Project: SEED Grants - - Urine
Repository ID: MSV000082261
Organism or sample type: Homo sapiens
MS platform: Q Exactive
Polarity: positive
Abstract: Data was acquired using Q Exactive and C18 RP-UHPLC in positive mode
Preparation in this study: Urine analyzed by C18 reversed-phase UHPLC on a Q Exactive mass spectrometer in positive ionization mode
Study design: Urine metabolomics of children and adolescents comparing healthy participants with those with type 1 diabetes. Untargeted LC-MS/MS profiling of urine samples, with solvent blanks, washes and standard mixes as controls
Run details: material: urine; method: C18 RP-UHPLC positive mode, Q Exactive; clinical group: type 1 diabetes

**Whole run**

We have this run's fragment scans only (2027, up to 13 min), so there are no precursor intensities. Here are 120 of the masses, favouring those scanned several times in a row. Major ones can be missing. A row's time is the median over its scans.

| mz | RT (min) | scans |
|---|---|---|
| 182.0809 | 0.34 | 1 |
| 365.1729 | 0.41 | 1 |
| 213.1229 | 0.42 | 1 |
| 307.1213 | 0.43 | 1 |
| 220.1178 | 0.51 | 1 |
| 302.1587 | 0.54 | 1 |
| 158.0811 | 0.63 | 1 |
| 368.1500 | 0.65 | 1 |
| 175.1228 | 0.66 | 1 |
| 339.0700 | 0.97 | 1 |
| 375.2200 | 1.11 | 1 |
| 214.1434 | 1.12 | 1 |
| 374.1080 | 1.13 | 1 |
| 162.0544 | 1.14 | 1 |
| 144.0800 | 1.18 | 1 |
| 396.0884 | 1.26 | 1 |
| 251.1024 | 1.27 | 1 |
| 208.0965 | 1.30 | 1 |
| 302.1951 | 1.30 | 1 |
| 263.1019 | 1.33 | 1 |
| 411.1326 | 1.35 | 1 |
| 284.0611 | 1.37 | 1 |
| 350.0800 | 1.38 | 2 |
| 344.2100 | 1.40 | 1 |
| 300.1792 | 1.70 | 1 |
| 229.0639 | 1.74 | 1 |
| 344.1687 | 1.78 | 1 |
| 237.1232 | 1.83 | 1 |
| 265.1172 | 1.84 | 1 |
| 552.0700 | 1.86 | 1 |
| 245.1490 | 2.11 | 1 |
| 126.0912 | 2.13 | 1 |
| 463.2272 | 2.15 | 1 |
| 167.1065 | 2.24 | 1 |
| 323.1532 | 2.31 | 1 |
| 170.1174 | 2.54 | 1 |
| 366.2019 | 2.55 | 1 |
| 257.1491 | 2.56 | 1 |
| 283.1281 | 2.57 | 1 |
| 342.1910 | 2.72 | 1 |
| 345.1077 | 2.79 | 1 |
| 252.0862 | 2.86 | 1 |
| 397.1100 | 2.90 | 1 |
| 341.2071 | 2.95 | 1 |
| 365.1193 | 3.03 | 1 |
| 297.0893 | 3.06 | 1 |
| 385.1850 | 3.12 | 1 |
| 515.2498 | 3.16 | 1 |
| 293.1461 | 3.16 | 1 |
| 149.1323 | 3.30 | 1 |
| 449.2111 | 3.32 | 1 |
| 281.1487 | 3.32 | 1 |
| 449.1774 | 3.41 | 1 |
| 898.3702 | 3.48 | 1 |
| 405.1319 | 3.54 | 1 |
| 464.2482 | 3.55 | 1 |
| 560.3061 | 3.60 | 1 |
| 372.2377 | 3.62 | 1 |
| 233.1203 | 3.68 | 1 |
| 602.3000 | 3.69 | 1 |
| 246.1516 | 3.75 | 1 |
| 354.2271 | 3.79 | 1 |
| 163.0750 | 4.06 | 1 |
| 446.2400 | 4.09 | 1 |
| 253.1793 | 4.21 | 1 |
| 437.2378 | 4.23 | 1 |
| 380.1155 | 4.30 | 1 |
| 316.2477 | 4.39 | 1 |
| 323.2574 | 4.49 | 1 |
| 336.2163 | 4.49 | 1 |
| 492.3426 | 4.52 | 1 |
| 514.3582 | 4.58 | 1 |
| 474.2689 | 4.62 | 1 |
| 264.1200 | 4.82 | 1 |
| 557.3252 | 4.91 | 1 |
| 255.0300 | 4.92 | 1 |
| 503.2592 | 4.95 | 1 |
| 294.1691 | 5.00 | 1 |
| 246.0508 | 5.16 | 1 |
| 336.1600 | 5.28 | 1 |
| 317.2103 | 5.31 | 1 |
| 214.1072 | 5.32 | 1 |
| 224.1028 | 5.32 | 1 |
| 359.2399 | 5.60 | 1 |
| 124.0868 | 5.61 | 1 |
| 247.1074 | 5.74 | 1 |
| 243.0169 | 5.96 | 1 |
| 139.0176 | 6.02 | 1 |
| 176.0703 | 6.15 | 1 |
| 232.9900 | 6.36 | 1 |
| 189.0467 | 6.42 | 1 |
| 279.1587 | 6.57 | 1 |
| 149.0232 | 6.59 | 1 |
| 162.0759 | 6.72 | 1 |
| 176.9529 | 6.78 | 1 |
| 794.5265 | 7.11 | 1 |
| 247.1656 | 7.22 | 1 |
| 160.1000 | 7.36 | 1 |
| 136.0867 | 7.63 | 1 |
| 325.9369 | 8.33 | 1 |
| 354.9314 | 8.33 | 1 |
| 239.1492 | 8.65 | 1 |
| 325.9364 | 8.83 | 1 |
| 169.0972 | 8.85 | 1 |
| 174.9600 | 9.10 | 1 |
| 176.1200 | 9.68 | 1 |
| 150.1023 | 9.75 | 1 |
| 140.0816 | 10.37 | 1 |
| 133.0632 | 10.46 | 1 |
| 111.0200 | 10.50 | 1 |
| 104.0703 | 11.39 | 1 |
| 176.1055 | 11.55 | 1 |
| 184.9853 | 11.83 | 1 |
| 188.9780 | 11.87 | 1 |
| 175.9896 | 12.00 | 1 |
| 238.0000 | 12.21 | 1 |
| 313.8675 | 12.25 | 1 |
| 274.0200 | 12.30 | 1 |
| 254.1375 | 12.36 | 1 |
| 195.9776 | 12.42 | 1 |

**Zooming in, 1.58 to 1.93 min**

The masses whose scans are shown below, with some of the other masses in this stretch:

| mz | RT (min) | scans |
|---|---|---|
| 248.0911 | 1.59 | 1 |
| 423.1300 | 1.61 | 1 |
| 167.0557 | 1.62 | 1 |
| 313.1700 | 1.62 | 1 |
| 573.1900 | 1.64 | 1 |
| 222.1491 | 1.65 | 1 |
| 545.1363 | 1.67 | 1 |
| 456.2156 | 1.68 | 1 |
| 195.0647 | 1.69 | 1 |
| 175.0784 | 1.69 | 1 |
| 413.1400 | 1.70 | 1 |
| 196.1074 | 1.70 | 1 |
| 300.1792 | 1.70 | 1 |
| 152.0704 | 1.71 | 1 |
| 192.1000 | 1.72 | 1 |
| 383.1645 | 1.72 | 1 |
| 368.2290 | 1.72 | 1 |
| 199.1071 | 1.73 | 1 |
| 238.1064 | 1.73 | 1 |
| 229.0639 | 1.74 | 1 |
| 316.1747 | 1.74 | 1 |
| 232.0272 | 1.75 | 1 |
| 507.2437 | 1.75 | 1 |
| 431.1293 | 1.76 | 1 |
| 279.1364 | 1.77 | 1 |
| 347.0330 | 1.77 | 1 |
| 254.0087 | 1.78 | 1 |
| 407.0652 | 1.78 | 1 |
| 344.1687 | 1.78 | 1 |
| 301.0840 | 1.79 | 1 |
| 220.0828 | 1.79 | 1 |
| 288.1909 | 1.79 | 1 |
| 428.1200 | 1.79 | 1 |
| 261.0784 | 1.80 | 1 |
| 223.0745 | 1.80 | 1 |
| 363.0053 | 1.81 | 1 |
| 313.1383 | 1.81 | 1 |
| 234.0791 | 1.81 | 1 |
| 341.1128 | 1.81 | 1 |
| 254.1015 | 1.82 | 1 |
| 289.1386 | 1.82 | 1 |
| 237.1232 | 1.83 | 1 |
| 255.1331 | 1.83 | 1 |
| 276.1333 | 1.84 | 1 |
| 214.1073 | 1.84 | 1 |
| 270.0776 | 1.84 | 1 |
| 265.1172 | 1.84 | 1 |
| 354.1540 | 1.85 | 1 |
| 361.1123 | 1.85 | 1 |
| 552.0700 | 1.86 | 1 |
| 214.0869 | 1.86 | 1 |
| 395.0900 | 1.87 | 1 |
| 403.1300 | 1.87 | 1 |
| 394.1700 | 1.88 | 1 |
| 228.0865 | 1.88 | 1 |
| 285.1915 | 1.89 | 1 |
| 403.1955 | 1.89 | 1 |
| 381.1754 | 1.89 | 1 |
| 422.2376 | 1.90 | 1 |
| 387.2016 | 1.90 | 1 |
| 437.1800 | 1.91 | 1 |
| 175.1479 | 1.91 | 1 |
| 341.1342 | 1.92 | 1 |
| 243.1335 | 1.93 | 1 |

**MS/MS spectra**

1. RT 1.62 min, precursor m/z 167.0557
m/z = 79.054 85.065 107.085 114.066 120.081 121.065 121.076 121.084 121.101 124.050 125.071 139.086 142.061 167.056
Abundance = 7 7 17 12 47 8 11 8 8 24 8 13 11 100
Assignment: Ion C6H7N4O2+, likely [M+H]+ of C6H6N4O2; structure open.

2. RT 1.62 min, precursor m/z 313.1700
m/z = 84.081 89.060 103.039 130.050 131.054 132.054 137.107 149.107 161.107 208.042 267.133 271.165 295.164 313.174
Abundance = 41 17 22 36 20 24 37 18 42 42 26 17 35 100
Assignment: Small ions: 161.107 C10H13N2+, 149.107 C9H13N2+, 137.107 C8H13N2+, 103.039 C4H7O3+, 89.060 C4H9O2+, 84.081 C5H10N+. Commonly read as 89.060 (polyethylene glycol unit), 84.081 (lysine or pipecolate immonium), though other structures fit. No formula scored well. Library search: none.

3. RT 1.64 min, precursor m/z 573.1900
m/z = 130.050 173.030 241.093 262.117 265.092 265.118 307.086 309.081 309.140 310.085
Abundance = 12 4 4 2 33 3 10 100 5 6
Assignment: Small ions: 130.050 C5H8NO3+. Tentative formulas, best first: C24H33N2O14+ 0.22. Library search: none.

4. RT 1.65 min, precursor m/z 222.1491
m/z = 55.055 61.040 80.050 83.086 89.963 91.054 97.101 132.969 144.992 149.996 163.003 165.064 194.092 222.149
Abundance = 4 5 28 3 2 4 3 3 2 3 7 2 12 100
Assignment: [M]+ of C13H20NO2, probably 8-pyridin-1-ium-1-yloctanoic acid, O=C(O)CCCCCCC[n+]1ccccc1. Estimated probability 0.74.
Chance of each structure for C13H20NO2 [M]+: 8-pyridin-1-ium-1-yloctanoic acid, O=C(O)CCCCCCC[n+]1ccccc1 74% | none of these 26%
Peak formulas, by exact mass: 55.055 = C4H7+ (loss of C9H13NO2) | 80.050 = C5H6N+ (loss of C8H14O2) | 83.086 = C6H11+ (loss of C7H9NO2) | 91.054 = C7H7+ (loss of C6H13NO2) | 97.101 = C7H13+ (loss of C6H7NO2) | 222.149 = C13H20NO2+ precursor

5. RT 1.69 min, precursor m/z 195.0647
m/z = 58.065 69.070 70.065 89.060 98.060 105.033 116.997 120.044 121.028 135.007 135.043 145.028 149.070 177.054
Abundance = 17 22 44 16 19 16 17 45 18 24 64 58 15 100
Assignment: Losses from the precursor: H2O to 177.054, C2H4O2 to 135.043. Small ions: 89.060 C4H9O2+, 69.070 C5H9+, 58.065 C3H8N+. Commonly read as 89.060 (polyethylene glycol unit), though other structures fit. No formula scored well. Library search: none.

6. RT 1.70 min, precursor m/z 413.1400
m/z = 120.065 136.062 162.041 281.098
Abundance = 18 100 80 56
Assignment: [M+H]+ of N6-Threonylcarbamoyladenosine (C15H20N6O8); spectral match. CC(O)C(NC(=O)Nc1ncnc2c1ncn2C1OC(CO)C(O)C1O)C(=O)O. Compound class: Nucleosides, nucleotides, and analogues > Purine nucleosides.
Peak formulas, by exact mass: 120.065 = C4H10NO3+ from *NC(C(=O)O)C(C)O | 136.062 = C5H6N5+ protonated adenine | 162.041 = C6H4N5O+ | 281.098 = C10H13N6O4+ from *n1cnc2c(NC(=O)NC(C(=O)O)C(C)O)ncnc21

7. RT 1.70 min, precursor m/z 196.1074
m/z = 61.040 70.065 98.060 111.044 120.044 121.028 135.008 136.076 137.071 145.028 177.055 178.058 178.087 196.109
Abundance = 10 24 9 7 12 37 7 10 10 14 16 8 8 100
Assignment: Ion formula probably C9H14N3O2+. This scan alone may not settle the call. Estimated probability 0.82.
Peak formulas, by exact mass: 70.065 = C4H8N+ (loss of C5H6N2O2) | 98.060 = C5H8NO+ (loss of C4H6N2O) | 111.044 = C6H7O2+ (loss of C3H7N3) | 120.044 = C7H6NO+ (loss of C2H8N2O) | 121.028 = C7H5O2+ (loss of C2H9N3) | 136.076 = C8H10NO+ (loss of CH4N2O) | 137.071 = C7H9N2O+ (loss of C2H5NO) | 196.109 = C9H14N3O2+ precursor

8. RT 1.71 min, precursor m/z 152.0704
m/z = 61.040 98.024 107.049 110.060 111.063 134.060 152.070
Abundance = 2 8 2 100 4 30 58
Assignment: The ion is C8H10NO2+. Estimated probability 1.00.
Peak formulas, by exact mass: 98.024 = C4H4NO2+ (loss of C4H6) | 110.060 = C6H8NO+ (loss of C2H2O) | 134.060 = C8H8NO+ (loss of H2O) | 152.070 = C8H10NO2+ precursor

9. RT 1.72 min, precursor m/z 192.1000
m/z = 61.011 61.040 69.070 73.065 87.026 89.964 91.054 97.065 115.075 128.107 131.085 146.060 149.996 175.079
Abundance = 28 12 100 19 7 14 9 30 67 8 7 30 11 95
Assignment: Small ions: 131.085 C10H11+, 128.107 C7H14NO+, 115.075 C6H11O2+, 97.065 C6H9O+, 91.054 C7H7+, 73.065 C4H9O+, 69.070 C5H9+. No formula scored well. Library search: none.

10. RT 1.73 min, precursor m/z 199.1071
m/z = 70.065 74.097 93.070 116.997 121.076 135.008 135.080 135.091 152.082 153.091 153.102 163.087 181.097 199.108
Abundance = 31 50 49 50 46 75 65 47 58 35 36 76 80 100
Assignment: The ion is C9H15N2O3+. Estimated probability 0.93.
Peak formulas, by exact mass: 70.065 = C4H8N+ (loss of C5H7NO3) | 74.097 = C4H12N+ (loss of C5H3NO3) | 93.070 = C7H9+ (loss of C2H6N2O3) | 121.076 = C7H9N2+ (loss of C2H6O3) | 135.091 = C8H11N2+ (loss of CH2O2 + H2O) | 153.102 = C8H13N2O+ (loss of CH2O2) | 163.087 = C9H11N2O+ (loss of 2 H2O) | 181.097 = C9H13N2O2+ (loss of H2O) | 199.108 = C9H15N2O3+ precursor

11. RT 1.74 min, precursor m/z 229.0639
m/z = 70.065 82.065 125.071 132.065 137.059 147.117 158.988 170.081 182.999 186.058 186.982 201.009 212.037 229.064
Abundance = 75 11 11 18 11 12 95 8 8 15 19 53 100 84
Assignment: Ion formula probably C9H13N2O3S+. The call may need more than this one scan. Estimated probability 0.84.
Peak formulas, by exact mass: 70.065 = C4H8N+ (loss of C5H5NO3S) | 82.065 = C5H8N+ (loss of C4H5NO3S) | 125.071 = C6H9N2O+ (loss of C3H4O2S) | 132.065 = C5H10NO3+ (loss of C4H3NS) | 137.059 = C8H9O2+ (loss of CH4N2OS) | 170.081 = C8H12NO3+ (loss of CHNS) | 186.058 = C8H12NO2S+ (loss of HNCO) | 212.037 = C9H10NO3S+ (loss of NH3) | 229.064 = C9H13N2O3S+ precursor

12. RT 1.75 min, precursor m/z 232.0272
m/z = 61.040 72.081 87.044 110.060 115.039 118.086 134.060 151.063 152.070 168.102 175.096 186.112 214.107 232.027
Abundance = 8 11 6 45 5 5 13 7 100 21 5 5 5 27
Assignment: Ion C8H10NO5S+, likely [M+H]+ of C8H9NO5S; structure open. Estimated probability 0.96.
Chance of each structure for C8H9NO5S [M+H]+: Paracetamol sulfate, CC(=O)Nc1ccc(OS(=O)(=O)O)cc1 28% | CC(=O)c1cc(N)ccc1OS(=O)(=O)O (in silico) 5% | none of these 67%
Peak formulas, by exact mass: 87.044 = C4H7O2+ (loss of C4H3NO3S) | 110.060 = C6H8NO+ (loss of C2H2O4S) | 115.039 = C5H7O3+ (loss of C3H3NO2S) | 134.060 = C8H8NO+ (loss of H2O4S) | 152.070 = C8H10NO2+ (loss of SO3) | 232.027 = C8H10NO5S+ precursor

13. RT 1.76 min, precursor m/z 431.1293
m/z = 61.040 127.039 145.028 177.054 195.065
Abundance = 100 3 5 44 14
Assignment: Tentative formulas, best first: C17H23N2O11+ 0.81. Top candidate: [M+H]+ of C17H22N2O11. Under C17H23N2O11+: assigned product ions: 195.065 C10H11O4+, 177.054 C10H9O3+, 145.028 C9H5O2+. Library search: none.

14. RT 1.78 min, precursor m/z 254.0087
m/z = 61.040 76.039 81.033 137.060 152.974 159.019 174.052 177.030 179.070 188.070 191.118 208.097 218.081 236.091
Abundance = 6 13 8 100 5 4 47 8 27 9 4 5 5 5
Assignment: Appears at about the same time as scan 12, and the two masses fit one molecule, C8H9NO5S, as [M+H]+ there and [M+Na]+ here. Tentatively Paracetamol sulfate, CC(=O)Nc1ccc(OS(=O)(=O)O)cc1 (C8H9NO5S, [M+Na]+). Estimated probability 0.58.
Chance of each structure for C8H9NO5S [M+Na]+: Paracetamol sulfate, CC(=O)Nc1ccc(OS(=O)(=O)O)cc1 58% | none of these 42%
Peak formulas, by exact mass: 76.039 = C2H6NO2+ (loss of C6H3NaO3S) | 81.033 = C5H5O+ (loss of C3H4NNaO4S) | 137.060 = C8H9O2+ (loss of NNaO3S) | 174.052 = C8H9NNaO2+ (loss of SO3)

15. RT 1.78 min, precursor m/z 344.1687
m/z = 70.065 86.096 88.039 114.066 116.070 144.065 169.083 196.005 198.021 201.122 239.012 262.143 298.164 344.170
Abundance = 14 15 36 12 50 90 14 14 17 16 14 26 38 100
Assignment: Ion C16H26NO7+, likely [M+H]+ of C16H25NO7; structure open. Estimated probability 0.86. Class: Carboxylic acids and derivatives.
Peak formulas, by exact mass: 70.065 = C4H8N+ | 86.096 = C5H12N+ | 88.039 = C3H6NO2+ | 116.070 = C5H10NO2+ | 144.065 = C6H10NO3+ | 262.143 = C15H20NO3+ | 298.164 = C15H24NO5+ (loss of CH2O2) | 344.170 = C16H26NO7+ precursor

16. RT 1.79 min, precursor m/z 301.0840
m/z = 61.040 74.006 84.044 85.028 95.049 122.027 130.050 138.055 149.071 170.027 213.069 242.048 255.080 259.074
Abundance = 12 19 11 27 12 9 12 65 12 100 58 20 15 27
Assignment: Losses from the precursor: C2H2O to 259.074, CH2O2 to 255.080. Tentative formulas, best first: C12H17N2O5S+ 0.60. Top candidate: [M+H]+ of C12H16N2O5S. Under C12H17N2O5S+: assigned ions: 259.074 C10H15N2O4S+, 255.080 C11H15N2O3S+, 242.048 C10H12NO4S+, 213.069 C9H13N2O2S+, 170.027 C7H8NO2S+, 149.071 C8H9N2O+, 138.055 C7H8NO2+, 130.050 C5H8NO3+, 122.027 C3H8NO2S+, 95.049 C6H7O+, 85.028 C4H5O2+, 84.044 C4H6NO+, 74.006 C2H4NS+. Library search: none.

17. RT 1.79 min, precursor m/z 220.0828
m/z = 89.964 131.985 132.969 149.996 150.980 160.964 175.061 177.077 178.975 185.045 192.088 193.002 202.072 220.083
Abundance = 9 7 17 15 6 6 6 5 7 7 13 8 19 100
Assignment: Ion formula probably C9H10N5O2+. The call may need more than this one scan.

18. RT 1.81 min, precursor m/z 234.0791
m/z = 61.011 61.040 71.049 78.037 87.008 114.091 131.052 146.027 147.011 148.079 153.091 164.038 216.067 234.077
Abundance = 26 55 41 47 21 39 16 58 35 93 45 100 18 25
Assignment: Ion C9H16NO4S+, likely [M+H]+ of C9H15NO4S; structure open. Estimated probability 0.94. Class: Fatty Acyls.
Chance of each structure for C9H15NO4S [M+H]+: CC(C)C(=O)NCCSC(=O)CC(=O)O 26% | CCCC(=O)NCCSC(=O)CC(=O)O (in silico) 3% | none of these 71%
Peak formulas, by exact mass: 61.011 = C2H5S+ (loss of C7H11NO4) | 71.049 = C4H7O+ (loss of C5H9NO3S) | 78.037 = C2H8NS+ (loss of C7H8O4) | 87.008 = C3H3O3+ (loss of C6H13NOS) | 114.091 = C6H12NO+ (loss of C3H4O3S) | 131.052 = C6H11OS+ (loss of C3H5NO3) | 146.027 = C5H8NO2S+ (loss of C4H8O2) | 147.011 = C5H7O3S+ (loss of C4H9NO) | 148.079 = C6H14NOS+ (loss of C3H2O3) | 153.091 = C9H13O2+ (loss of H3NO2S) | 164.038 = C5H10NO3S+ (loss of C4H6O) | 234.077 = C9H16NO4S+ precursor

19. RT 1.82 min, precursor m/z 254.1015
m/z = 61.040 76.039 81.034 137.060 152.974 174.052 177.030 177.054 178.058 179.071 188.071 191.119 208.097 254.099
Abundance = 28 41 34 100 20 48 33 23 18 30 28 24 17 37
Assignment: Ion C12H16NO5+, likely [M+H]+ of C12H15NO5; structure open. Estimated probability 0.89. Class: Carboxylic acids and derivatives.
Peak formulas, by exact mass: 76.039 = C2H6NO2+ (loss of C10H10O3) | 81.034 = C5H5O+ (loss of C7H11NO4) | 137.060 = C8H9O2+ (loss of C4H7NO3) | 177.054 = C10H9O3+ (loss of C2H7NO2) | 179.071 = C10H11O3+ (loss of C2H5NO2) | 188.071 = C11H10NO2+ | 208.097 = C11H14NO3+ (loss of CH2O2) | 254.099 = C12H16NO5+ precursor

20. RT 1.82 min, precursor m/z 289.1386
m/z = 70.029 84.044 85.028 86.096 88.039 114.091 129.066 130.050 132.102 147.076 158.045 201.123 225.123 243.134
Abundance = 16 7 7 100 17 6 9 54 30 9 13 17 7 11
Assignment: Ion C12H21N2O6+, likely [M+H]+ of C12H20N2O6; structure open. Estimated probability 0.99. Class: Carboxylic acids and derivatives.
Peak formulas, by exact mass: 70.029 = C3H4NO+ | 84.044 = C4H6NO+ | 85.028 = C4H5O2+ | 86.096 = C5H12N+ | 88.039 = C3H6NO2+ | 114.091 = C6H12NO+ (loss of C6H9NO5) | 129.066 = C5H9N2O2+ (loss of C7H12O4) | 130.050 = C5H8NO3+ (loss of C7H13NO3) | 132.102 = C6H14NO2+ (loss of C6H7NO4) | 147.076 = C5H11N2O3+ (loss of C7H10O3) | 158.045 = C6H8NO4+ (loss of C6H13NO2) | 201.123 = C9H17N2O3+ (loss of C3H4O3) | 225.123 = C11H17N2O3+ (loss of CH2O2 + H2O) | 243.134 = C11H19N2O4+ (loss of CH2O2)

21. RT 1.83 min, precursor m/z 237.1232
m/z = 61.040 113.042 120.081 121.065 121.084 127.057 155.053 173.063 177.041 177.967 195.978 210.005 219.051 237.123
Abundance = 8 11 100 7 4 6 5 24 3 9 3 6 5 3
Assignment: Ion C12H17N2O3+, likely [M+H]+ of C12H16N2O3; structure open. Estimated probability 0.90.
Peak formulas, by exact mass: 120.081 = C8H10N+ (loss of C4H7NO3) | 121.065 = C8H9O+ (loss of C4H8N2O2) | 237.123 = C12H17N2O3+ precursor

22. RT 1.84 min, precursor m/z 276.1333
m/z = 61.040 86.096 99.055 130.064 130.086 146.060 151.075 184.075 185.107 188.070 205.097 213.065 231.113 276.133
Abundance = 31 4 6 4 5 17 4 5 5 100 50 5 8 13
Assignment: Likely Alanyl-tryptophan, CC(N)C(=O)NC(Cc1c[nH]c2ccccc12)C(=O)O or a close isomer (C14H17N3O3, [M+H]+). Estimated probability 0.71. Class: Carboxylic acids and derivatives.
Peak formulas, by exact mass: 86.096 = C5H12N+ (loss of C9H6N2O3) | 99.055 = C4H7N2O+ (loss of C10H11NO2) | 130.064 = C9H8N+ (loss of C5H10N2O3) | 130.086 = C6H12NO2+ (loss of C8H6N2O) | 146.060 = C9H8NO+ (loss of C5H10N2O2) | 184.075 = C12H10NO+ (loss of C2H8N2O2) | 185.107 = C12H13N2+ (loss of C2H5NO3) | 188.070 = C11H10NO2+ (loss of C3H8N2O) | 205.097 = C11H13N2O2+ (loss of C3H5NO) | 213.065 = C12H9N2O2+ | 231.113 = C13H15N2O2+ (loss of CH3NO) | 276.133 = C14H18N3O3+ precursor

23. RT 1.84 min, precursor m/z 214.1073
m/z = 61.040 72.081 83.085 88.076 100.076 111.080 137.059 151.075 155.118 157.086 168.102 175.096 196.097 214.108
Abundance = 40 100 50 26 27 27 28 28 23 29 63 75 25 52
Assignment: The ion is C10H16NO4+. Estimated probability 1.00.
Peak formulas, by exact mass: 72.081 = C4H10N+ (loss of C6H6O4) | 83.085 = C6H11+ (loss of C4H5NO4) | 88.076 = C4H10NO+ (loss of C6H6O3) | 100.076 = C5H10NO+ (loss of C5H6O3) | 111.080 = C7H11O+ (loss of C3H5NO3) | 137.059 = C8H9O2+ (loss of C2H7NO2) | 151.075 = C9H11O2+ (loss of CH5NO2) | 157.086 = C8H13O3+ (loss of C2H3NO) | 168.102 = C9H14NO2+ (loss of CH2O2) | 175.096 = C8H15O4+ (loss of C2HN) | 196.097 = C10H14NO3+ (loss of H2O) | 214.108 = C10H16NO4+ precursor

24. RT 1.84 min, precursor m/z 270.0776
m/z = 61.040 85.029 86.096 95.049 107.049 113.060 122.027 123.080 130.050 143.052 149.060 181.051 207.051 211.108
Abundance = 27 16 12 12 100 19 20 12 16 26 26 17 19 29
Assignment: Ion formula probably C15H12NO4+. Estimated probability 0.60.
Peak formulas, by exact mass: 85.029 = C4H5O2+ (loss of C11H7NO2) | 95.049 = C6H7O+ (loss of C9H5NO3) | 107.049 = C7H7O+ (loss of C8H5NO3) | 149.060 = C9H9O2+ (loss of C6H3NO2) | 181.051 = C12H7NO+•

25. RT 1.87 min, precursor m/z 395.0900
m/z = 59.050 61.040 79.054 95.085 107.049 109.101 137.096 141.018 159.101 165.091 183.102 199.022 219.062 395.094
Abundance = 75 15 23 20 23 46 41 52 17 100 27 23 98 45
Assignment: Small ions: 159.101 C8H15O3+, 137.096 C9H13O+, 109.101 C8H13+, 107.049 C7H7O+, 95.085 C7H11+, 79.054 C6H7+, 59.050 C3H7O+. No formula scored well. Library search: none.

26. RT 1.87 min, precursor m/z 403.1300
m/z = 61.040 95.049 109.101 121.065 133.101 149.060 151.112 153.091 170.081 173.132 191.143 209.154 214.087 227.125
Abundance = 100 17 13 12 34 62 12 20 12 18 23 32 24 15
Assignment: Small ions: 173.132 C13H17+, 151.112 C10H15O+, 133.101 C10H13+, 109.101 C8H13+, 95.049 C6H7O+. Tentative formulas, best first: C14H24N2NaO10+ 0.15. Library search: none.

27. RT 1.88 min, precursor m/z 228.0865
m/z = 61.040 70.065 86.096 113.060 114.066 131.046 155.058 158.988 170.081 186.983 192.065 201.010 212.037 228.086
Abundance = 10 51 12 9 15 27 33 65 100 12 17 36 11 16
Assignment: Losses from the precursor: 2 H2O to 192.065. Small ions: 113.060 C6H9O2+, 86.096 C5H12N+, 70.065 C4H8N+. Commonly read as 70.065 (proline immonium), though other structures fit. No formula scored well. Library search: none.

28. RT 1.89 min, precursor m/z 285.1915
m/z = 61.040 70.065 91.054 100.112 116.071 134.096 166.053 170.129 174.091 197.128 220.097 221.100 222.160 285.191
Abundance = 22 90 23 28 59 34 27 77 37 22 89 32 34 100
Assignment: Ion C13H25N4O3+, likely [M+H]+ of C13H24N4O3; structure open. Estimated probability 0.79. Class: Carboxylic acids and derivatives.
Peak formulas, by exact mass: 70.065 = C4H8N+ | 91.054 = C7H7+ (loss of C6H18N4O3) | 100.112 = C6H14N+ (loss of C7H11N3O3) | 116.071 = C5H10NO2+ (loss of C8H15N3O) | 134.096 = C9H12N+ (loss of C4H13N3O3) | 170.129 = C8H16N3O+ (loss of C5H9NO2) | 174.091 = C11H12NO+ | 197.128 = C10H17N2O2+ (loss of C3H8N2O) | 222.160 = C12H20N3O+ (loss of CH5NO2) | 285.191 = C13H25N4O3+ precursor

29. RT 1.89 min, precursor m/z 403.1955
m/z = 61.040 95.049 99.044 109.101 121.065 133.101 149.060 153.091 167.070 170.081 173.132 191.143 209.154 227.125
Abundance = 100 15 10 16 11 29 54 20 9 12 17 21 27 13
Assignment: Ion C19H31O9+, likely [M+H]+ of C19H30O9; structure open. Estimated probability 0.83.
Peak formulas, by exact mass: 95.049 = C6H7O+ | 99.044 = C5H7O2+ | 109.101 = C8H13+ | 121.065 = C8H9O+ | 133.101 = C10H13+ | 149.060 = C9H9O2+ | 153.091 = C9H13O2+ | 167.070 = C9H11O3+ | 173.132 = C13H17+ | 191.143 = C13H19O+ | 209.154 = C13H21O2+ (loss of C6H10O7)

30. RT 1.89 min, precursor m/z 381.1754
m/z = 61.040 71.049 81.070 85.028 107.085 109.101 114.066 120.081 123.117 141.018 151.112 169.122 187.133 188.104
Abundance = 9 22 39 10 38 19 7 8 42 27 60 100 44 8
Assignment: Ion C16H29O10+, likely [M+H]+ of C16H28O10; structure open. Estimated probability 0.88.
Peak formulas, by exact mass: 71.049 = C4H7O+ | 81.070 = C6H9+ | 85.028 = C4H5O2+ | 107.085 = C8H11+ | 109.101 = C8H13+ | 123.117 = C9H15+ | 141.018 = C6H5O4+ | 151.112 = C10H15O+ | 169.122 = C10H17O2+ | 187.133 = C10H19O3+ (loss of C6H10O7)

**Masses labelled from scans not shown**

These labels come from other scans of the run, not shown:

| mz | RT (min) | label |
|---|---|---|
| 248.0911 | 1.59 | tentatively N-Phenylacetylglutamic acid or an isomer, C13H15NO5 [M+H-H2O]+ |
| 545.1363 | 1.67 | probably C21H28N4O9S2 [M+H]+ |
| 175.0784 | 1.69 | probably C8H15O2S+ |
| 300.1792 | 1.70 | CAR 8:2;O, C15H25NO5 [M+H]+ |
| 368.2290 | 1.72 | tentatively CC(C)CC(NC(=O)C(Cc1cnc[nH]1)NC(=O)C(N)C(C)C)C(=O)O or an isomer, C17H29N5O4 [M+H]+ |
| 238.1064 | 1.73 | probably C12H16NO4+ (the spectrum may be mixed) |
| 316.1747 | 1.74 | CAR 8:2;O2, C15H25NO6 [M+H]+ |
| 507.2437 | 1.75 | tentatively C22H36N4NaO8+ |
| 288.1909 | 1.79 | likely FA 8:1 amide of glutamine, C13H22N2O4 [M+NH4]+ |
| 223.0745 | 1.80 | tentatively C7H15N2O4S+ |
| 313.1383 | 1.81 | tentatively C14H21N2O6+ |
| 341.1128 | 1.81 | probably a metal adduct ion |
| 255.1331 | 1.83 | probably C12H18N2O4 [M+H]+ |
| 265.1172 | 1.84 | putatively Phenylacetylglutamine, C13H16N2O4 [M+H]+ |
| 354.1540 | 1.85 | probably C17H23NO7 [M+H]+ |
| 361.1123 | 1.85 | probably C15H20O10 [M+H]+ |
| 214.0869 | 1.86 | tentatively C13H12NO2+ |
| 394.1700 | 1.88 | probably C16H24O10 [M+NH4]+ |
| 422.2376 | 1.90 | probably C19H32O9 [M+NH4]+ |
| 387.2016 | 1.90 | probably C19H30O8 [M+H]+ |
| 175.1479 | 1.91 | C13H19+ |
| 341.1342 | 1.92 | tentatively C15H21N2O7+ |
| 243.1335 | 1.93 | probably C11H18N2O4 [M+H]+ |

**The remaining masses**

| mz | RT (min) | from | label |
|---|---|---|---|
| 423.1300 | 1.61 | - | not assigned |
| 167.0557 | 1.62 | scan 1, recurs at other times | probably C6H6N4O2 [M+H]+ (perhaps background, or a peak's tail) |
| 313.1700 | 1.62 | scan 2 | not assigned |
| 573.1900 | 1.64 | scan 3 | not assigned |
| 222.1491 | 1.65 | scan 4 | likely 8-pyridin-1-ium-1-yloctanoic acid, C13H20NO2 [M]+ |
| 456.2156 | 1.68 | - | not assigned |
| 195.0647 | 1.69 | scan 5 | not assigned |
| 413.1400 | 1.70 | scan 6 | putatively N6-Threonylcarbamoyladenosine, C15H20N6O8 [M+H]+ |
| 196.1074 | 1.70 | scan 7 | tentatively C9H14N3O2+ |
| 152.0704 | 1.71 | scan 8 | C8H10NO2+ |
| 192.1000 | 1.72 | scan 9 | not assigned |
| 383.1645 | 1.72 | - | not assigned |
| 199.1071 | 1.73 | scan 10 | C9H15N2O3+ |
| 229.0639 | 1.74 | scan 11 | tentatively C9H13N2O3S+ |
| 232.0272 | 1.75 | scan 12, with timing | probably [M+H]+ of the molecule that gives 254.0087 (tentatively Paracetamol sulfate) |
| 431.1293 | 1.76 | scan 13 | not assigned |
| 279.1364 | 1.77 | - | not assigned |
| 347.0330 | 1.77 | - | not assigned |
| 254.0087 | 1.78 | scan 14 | tentatively Paracetamol sulfate, C8H9NO5S [M+Na]+ |
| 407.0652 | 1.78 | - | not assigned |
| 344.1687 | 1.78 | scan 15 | probably C16H25NO7 [M+H]+ |
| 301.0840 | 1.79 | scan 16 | not assigned |
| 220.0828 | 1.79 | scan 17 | tentatively C9H10N5O2+ |
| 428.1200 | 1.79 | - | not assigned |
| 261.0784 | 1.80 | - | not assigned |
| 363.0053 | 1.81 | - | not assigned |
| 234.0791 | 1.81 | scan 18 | probably C9H15NO4S [M+H]+ |
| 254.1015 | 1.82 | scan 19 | probably C12H15NO5 [M+H]+ |
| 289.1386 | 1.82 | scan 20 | probably C12H20N2O6 [M+H]+ |
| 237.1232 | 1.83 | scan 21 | probably C12H16N2O3 [M+H]+ |
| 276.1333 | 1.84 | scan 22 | likely Alanyl-tryptophan or an isomer, C14H17N3O3 [M+H]+ |
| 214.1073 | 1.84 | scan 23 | C10H16NO4+ |
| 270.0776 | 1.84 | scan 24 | tentatively C15H12NO4+ |
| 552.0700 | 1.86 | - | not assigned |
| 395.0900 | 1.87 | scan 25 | not assigned |
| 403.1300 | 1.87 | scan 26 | not assigned |
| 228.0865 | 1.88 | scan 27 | not assigned |
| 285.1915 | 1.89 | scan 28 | probably C13H24N4O3 [M+H]+ |
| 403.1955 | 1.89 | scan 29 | probably C19H30O9 [M+H]+ |
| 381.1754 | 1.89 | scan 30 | probably C16H28O10 [M+H]+ |
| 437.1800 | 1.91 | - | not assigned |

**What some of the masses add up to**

- At 1.78 min, 2 masses probably come from one molecule, tentatively Paracetamol sulfate (C8H9NO5S): 254.0087 [M+Na]+ and 232.0272 [M+H]+.